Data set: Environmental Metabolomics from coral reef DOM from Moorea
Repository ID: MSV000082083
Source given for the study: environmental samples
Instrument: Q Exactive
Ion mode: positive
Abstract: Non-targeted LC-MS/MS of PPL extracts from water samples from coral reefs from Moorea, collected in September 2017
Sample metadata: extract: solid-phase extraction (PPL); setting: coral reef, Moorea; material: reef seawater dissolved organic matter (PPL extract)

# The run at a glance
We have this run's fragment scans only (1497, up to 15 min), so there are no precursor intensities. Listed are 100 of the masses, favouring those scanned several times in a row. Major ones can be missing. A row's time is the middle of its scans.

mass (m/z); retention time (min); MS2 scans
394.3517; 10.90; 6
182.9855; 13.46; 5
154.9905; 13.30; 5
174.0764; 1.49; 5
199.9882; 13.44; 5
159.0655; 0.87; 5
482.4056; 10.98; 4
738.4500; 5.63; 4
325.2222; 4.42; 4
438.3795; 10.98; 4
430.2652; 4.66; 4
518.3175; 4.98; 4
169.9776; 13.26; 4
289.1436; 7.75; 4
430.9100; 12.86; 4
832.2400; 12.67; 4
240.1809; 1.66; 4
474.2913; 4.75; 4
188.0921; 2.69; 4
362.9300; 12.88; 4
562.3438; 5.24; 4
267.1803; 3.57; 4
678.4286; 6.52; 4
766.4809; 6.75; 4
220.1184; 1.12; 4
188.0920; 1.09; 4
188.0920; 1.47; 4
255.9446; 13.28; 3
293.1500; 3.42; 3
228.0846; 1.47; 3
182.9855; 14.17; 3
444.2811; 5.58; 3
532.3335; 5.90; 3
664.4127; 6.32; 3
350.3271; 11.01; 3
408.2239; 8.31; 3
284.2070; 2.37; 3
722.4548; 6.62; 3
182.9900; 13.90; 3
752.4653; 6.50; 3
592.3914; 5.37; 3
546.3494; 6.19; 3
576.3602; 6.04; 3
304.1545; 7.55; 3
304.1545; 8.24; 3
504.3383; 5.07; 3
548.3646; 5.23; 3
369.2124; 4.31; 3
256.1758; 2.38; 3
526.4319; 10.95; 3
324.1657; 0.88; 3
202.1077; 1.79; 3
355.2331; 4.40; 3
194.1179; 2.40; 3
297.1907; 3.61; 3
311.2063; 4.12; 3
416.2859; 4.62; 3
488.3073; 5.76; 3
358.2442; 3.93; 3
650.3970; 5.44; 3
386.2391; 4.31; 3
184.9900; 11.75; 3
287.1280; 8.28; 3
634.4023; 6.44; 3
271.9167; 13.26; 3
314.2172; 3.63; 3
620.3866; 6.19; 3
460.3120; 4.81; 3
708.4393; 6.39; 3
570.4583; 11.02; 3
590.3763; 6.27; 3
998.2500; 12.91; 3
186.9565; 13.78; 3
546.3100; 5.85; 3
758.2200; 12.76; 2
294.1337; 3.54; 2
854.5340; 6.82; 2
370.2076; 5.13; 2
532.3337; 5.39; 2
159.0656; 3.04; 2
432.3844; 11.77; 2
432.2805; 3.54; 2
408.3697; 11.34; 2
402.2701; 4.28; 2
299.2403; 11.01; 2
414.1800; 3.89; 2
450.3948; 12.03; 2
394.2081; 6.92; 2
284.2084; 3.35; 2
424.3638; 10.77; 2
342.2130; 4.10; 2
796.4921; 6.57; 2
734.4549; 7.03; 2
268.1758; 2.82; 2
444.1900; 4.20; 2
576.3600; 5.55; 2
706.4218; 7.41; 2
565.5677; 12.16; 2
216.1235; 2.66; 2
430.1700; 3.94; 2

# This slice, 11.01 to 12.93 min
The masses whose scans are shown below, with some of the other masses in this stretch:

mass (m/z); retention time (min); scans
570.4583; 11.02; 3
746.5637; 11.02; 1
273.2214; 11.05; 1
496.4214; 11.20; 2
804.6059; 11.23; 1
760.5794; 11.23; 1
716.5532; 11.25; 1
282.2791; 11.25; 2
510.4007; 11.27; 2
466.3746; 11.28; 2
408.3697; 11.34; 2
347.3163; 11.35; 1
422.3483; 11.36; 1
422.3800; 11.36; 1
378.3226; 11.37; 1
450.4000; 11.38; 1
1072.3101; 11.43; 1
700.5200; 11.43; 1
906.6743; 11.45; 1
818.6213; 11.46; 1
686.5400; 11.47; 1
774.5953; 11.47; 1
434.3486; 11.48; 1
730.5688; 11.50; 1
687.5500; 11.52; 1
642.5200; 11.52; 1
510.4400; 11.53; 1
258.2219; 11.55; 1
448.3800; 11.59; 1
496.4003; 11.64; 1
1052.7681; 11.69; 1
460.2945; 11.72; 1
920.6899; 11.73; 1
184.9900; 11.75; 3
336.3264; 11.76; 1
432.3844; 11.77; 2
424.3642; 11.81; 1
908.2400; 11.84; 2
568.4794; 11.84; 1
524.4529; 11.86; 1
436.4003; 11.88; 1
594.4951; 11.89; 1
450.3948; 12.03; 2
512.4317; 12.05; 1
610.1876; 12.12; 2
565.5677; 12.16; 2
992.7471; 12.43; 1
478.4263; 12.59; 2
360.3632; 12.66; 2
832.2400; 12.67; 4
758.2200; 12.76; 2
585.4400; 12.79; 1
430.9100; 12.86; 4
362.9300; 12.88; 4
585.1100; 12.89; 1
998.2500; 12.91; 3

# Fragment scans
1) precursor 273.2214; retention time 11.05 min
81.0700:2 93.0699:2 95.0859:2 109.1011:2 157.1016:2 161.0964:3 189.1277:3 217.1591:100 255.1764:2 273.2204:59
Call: Composition C19H29O+; not identified further.
Assigned peaks:
- 273.2204 precursor
- 217.1591 C15H21O+

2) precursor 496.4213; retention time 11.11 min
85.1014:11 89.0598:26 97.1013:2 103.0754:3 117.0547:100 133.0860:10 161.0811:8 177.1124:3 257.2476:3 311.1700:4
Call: Ion C26H58NO7+, likely [M+NH4]+ of C26H54O7; structure open. Class: Organooxygen compounds.
Assigned peaks:
- 161.0811 C7H13O4+
- 117.0547 C5H9O3+
- 85.1014 C6H13+
Candidates for C26H54O7 [M+NH4]+, with the chance of each:
- 0.11 3,6,9,12,15,18-Hexaoxadotriacontan-1-ol, CCCCCCCCCCCCCCOCCOCCOCCOCCOCCOCCO
- 0.05 CCCCCCCCCCCCCOCCOCCOCCOCCOCCOCCOC
- 0.84 other

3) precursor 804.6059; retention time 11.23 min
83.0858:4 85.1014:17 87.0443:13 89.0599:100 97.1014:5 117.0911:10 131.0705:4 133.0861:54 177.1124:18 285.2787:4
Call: Ion C40H86NO14+, likely [M+NH4]+ of C40H82O14; structure open. Class: Organooxygen compounds.
Assigned peaks:
- 285.2787 C18H37O2+
- 177.1124 C8H17O4+
- 131.0705 C6H11O3+
- 117.0911 C6H13O2+
- 97.1014 C7H13+
- 89.0599 C4H9O2+
- 87.0443 C4H7O2+
- 85.1014 C6H13+
Candidates for C40H82O14 [M+NH4]+, with the chance of each:
- 0.49 CCCCCCCCCCCCCCOCCOCCOCCOCCOCCOCCOCCOCCOCCOCCOCCOCCOCCO
- 0.51 other

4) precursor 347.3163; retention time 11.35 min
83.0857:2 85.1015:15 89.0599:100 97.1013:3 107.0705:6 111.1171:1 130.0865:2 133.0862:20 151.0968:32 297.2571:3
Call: [M+H]+ of C20H42O4; probably 2-[2-(2-tetradecoxyethoxy)ethoxy]ethanol, CCCCCCCCCCCCCCOCCOCCOCCO or a near isomer. Class: Organooxygen compounds.
Assigned peaks:
- 151.0968 C6H15O4+
- 107.0705 C4H11O3+
- 85.1015 C6H13+

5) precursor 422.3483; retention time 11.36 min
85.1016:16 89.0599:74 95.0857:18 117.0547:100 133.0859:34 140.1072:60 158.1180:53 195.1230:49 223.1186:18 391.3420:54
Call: Tentative composition C22H48NO6+. Class: Carboxylic acids and derivatives.
Assigned peaks:
- 223.1186 C9H19O6+
- 195.1230 C8H19O5+
- 158.1180 C8H16NO2+
- 117.0547 C5H9O3+
- 95.0857 C7H11+
- 85.1016 C6H13+

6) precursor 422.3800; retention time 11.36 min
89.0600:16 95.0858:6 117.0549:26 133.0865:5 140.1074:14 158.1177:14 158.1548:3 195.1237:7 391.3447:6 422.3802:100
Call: Small ions: 158.1177 C8H16NO2+, 140.1074 C8H14NO+, 117.0549 C5H9O3+, 95.0858 C7H11+, 89.0600 C4H9O2+. Possible markers: 89.0600 (polyethylene glycol unit). No formula scored well. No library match.

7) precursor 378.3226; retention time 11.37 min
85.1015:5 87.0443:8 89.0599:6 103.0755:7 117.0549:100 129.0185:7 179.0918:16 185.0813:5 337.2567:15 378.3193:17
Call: [M+NH4]+ of C20H40O5; a weak lead is methyl 2-[2-(2-tridecoxyethoxy)ethoxy]acetate, CCCCCCCCCCCCCOCCOCCOCC(=O)OC or something close to it.
Assigned peaks:
- 378.3193 precursor
- 179.0918 C7H15O5+
- 117.0549 C5H9O3+
- 103.0755 C5H11O2+
- 87.0443 C4H7O2+
- 85.1015 C6H13+

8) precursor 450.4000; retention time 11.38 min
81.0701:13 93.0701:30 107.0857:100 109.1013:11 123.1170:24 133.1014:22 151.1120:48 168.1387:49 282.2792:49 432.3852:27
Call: Small ions: 168.1387 C10H18NO+, 151.1120 C10H15O+, 123.1170 C9H15+, 109.1013 C8H13+, 107.0857 C8H11+, 93.0701 C7H9+, 81.0701 C6H9+. No formula scored well. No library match.

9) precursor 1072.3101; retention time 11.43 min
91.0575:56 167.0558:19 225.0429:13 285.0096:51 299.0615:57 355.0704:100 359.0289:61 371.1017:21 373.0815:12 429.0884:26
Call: Likely siloxane background ion.

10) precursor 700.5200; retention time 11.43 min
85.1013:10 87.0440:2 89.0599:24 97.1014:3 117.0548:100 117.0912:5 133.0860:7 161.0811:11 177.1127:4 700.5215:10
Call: Small ions: 161.0811 C7H13O4+, 117.0548 C5H9O3+, 89.0599 C4H9O2+, 85.1013 C6H13+. Possible markers: 89.0599 (polyethylene glycol unit). Formula candidates: C39H76NO5P2+ 0.24. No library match.

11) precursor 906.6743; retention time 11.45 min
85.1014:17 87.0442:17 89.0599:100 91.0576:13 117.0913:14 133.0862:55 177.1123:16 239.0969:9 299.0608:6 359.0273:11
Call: Ion C45H96NO16+, likely [M+NH4]+ of C45H92O16; structure open.
Assigned peaks:
- 299.0608 C9H15O11+
- 177.1123 C8H17O4+
- 117.0913 C6H13O2+
- 89.0599 C4H9O2+
- 87.0442 C4H7O2+
- 85.1014 C6H13+
Candidates for C45H92O16 [M+NH4]+, with the chance of each:
- 0.22 CCCCCCCCCCCCCCCOCCOCCOCCOCCOCCOCCOCCOCCOCCOCCOCCOCCOCCOCCOCCO
- 0.78 other

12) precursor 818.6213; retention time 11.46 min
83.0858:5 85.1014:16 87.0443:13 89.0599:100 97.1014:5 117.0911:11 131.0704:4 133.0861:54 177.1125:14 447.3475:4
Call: [M+NH4]+ of C41H84O14; a weak lead is CCCCCCCCCCCCCCCOCCOCCOCCOCCOCCOCCOCCOCCOCCOCCOCCOCCOCCO or something close to it.
Assigned peaks:
- 177.1125 C8H17O4+
- 117.0911 C6H13O2+
- 97.1014 C7H13+
- 89.0599 C4H9O2+
- 87.0443 C4H7O2+
- 85.1014 C6H13+
- 83.0858 C6H11+

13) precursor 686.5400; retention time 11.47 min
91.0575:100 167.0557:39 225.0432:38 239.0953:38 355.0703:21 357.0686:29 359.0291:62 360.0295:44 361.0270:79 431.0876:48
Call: No formula scored well. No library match.

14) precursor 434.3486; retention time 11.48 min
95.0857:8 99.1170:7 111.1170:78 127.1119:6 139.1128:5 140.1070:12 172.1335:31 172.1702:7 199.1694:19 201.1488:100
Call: Tentative composition C23H48NO6+.
Assigned peaks:
- 201.1488 C11H21O3+
- 199.1694 C12H23O2+
- 172.1702 C10H22NO+
- 172.1335 C9H18NO2+
- 139.1128 C9H15O+
- 127.1119 C8H15O+
- 111.1170 C8H15+
- 99.1170 C7H15+
- 95.0857 C7H11+

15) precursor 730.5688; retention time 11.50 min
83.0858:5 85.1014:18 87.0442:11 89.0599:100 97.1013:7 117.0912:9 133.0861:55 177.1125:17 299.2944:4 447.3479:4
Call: [M+NH4]+ of C37H76O12; a weak lead is CCCCCCCCCCCCCCCOCCOCCOCCOCCOCCOCCOCCOCCOCCOCCOCCO or something close to it. Class: Organooxygen compounds.
Assigned peaks:
- 299.2944 C19H39O2+
- 177.1125 C8H17O4+
- 117.0912 C6H13O2+
- 97.1013 C7H13+
- 89.0599 C4H9O2+
- 87.0442 C4H7O2+
- 85.1014 C6H13+
- 83.0858 C6H11+
Candidates for C37H76O12 [M+NH4]+, with the chance of each:
- 0.41 CCCCCCCCCCCCCCCOCCOCCOCCOCCOCCOCCOCCOCCOCCOCCOCCO
- 0.59 other

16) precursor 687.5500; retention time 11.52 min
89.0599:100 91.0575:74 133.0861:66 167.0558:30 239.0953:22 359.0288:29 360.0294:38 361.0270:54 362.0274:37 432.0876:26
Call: Small ions: 89.0599 C4H9O2+. Possible markers: 89.0599 (polyethylene glycol unit). No formula scored well. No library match.

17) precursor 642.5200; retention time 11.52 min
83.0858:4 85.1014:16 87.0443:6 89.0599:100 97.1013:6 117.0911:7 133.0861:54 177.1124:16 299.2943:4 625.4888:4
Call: Small ions: 117.0911 C6H13O2+, 97.1013 C7H13+, 89.0599 C4H9O2+, 87.0443 C4H7O2+, 85.1014 C6H13+. Possible markers: 89.0599 (polyethylene glycol unit). No formula scored well. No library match.

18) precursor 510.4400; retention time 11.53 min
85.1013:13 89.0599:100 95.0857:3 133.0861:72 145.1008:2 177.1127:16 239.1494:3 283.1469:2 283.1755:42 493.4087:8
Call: Small ions: 89.0599 C4H9O2+, 85.1013 C6H13+. Possible markers: 89.0599 (polyethylene glycol unit). No formula scored well. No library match.

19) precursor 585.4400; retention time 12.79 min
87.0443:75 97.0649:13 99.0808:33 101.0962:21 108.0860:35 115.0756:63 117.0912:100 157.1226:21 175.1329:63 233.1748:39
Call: Small ions: 157.1226 C9H17O2+, 117.0912 C6H13O2+, 115.0756 C6H11O2+, 101.0962 C6H13O+, 99.0808 C6H11O+, 97.0649 C6H9O+, 87.0443 C4H7O2+. No formula scored well. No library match.

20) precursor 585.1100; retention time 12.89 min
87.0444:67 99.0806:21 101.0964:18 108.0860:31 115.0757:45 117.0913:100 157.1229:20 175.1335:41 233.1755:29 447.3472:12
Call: Formula candidates: C24H25O17+ 0.85. Top candidate: [M+H]+ of C24H24O17. Under C24H25O17+: assigned ions: 157.1229 C9H17O2+, 117.0913 C6H13O2+, 115.0757 C6H11O2+, 101.0964 C6H13O+, 99.0806 C6H11O+, 87.0444 C4H7O2+. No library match.

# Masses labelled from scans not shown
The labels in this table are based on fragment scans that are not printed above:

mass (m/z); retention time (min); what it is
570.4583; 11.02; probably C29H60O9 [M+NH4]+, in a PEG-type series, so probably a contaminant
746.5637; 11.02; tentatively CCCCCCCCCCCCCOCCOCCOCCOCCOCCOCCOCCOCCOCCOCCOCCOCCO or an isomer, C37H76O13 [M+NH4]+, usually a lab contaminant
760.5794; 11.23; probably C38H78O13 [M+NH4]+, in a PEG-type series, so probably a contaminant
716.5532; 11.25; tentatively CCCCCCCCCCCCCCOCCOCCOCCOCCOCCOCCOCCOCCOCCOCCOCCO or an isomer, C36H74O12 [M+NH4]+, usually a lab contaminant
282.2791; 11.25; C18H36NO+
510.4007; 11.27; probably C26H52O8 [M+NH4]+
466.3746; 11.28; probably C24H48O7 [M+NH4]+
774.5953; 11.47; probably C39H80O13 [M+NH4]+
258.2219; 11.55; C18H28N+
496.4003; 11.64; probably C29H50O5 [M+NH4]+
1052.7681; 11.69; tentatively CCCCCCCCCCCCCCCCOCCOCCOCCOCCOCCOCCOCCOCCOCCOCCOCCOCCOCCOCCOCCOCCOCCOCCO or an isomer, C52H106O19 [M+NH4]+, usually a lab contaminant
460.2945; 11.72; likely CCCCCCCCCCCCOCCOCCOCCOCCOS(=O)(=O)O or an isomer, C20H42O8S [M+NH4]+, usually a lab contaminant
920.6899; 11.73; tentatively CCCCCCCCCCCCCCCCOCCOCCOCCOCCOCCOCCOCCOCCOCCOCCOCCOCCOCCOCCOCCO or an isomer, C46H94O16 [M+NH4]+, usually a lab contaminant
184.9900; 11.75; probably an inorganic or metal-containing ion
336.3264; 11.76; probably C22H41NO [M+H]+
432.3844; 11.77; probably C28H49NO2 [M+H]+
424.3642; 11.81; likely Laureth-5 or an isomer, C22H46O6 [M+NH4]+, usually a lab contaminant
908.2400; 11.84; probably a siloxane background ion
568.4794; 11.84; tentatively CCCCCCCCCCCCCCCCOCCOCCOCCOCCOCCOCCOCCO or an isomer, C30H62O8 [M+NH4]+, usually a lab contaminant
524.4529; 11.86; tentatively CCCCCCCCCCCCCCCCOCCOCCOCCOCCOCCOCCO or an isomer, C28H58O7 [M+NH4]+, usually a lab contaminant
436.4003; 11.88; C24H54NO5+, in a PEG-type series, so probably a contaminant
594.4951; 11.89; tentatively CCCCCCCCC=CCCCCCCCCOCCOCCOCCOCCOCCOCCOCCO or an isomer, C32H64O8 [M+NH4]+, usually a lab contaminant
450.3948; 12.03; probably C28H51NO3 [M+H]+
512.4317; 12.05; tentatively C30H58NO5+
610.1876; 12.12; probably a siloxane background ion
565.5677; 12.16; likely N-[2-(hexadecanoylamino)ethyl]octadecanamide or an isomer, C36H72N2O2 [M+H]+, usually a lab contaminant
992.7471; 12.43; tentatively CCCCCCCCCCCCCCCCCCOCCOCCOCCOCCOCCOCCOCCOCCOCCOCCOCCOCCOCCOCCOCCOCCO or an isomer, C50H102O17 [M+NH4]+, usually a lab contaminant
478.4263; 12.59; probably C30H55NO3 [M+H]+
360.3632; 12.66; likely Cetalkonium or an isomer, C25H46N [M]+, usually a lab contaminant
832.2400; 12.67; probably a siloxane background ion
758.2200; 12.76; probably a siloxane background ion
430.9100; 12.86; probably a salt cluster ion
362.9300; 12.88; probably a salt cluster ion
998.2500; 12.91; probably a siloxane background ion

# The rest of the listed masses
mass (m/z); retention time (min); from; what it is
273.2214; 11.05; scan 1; C19H29O+
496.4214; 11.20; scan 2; probably C26H54O7 [M+NH4]+, in a PEG-type series, so probably a contaminant
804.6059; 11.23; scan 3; probably C40H82O14 [M+NH4]+, in a PEG-type series, so probably a contaminant
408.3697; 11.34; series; likely a PEG-type polymer or detergent, one of a series with steps of C2H4O
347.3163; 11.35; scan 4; likely 2-[2-(2-tetradecoxyethoxy)ethoxy]ethanol or an isomer, C20H42O4 [M+H]+, usually a lab contaminant
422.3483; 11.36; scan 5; tentatively C22H48NO6+
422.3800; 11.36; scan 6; unknown
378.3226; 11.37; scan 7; tentatively methyl 2-[2-(2-tridecoxyethoxy)ethoxy]acetate or an isomer, C20H40O5 [M+NH4]+, usually a lab contaminant
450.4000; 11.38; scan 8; unknown
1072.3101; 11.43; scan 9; probably a siloxane background ion
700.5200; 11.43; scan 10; unknown
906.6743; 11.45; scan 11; probably C45H92O16 [M+NH4]+
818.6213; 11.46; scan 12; tentatively CCCCCCCCCCCCCCCOCCOCCOCCOCCOCCOCCOCCOCCOCCOCCOCCOCCOCCO or an isomer, C41H84O14 [M+NH4]+, usually a lab contaminant
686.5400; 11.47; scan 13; unknown
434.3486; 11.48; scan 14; tentatively C23H48NO6+
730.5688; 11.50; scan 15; tentatively CCCCCCCCCCCCCCCOCCOCCOCCOCCOCCOCCOCCOCCOCCOCCOCCO or an isomer, C37H76O12 [M+NH4]+, usually a lab contaminant
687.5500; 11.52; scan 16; unknown
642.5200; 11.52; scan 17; unknown
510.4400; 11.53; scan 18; unknown
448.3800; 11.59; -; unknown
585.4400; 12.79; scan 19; unknown
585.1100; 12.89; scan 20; unknown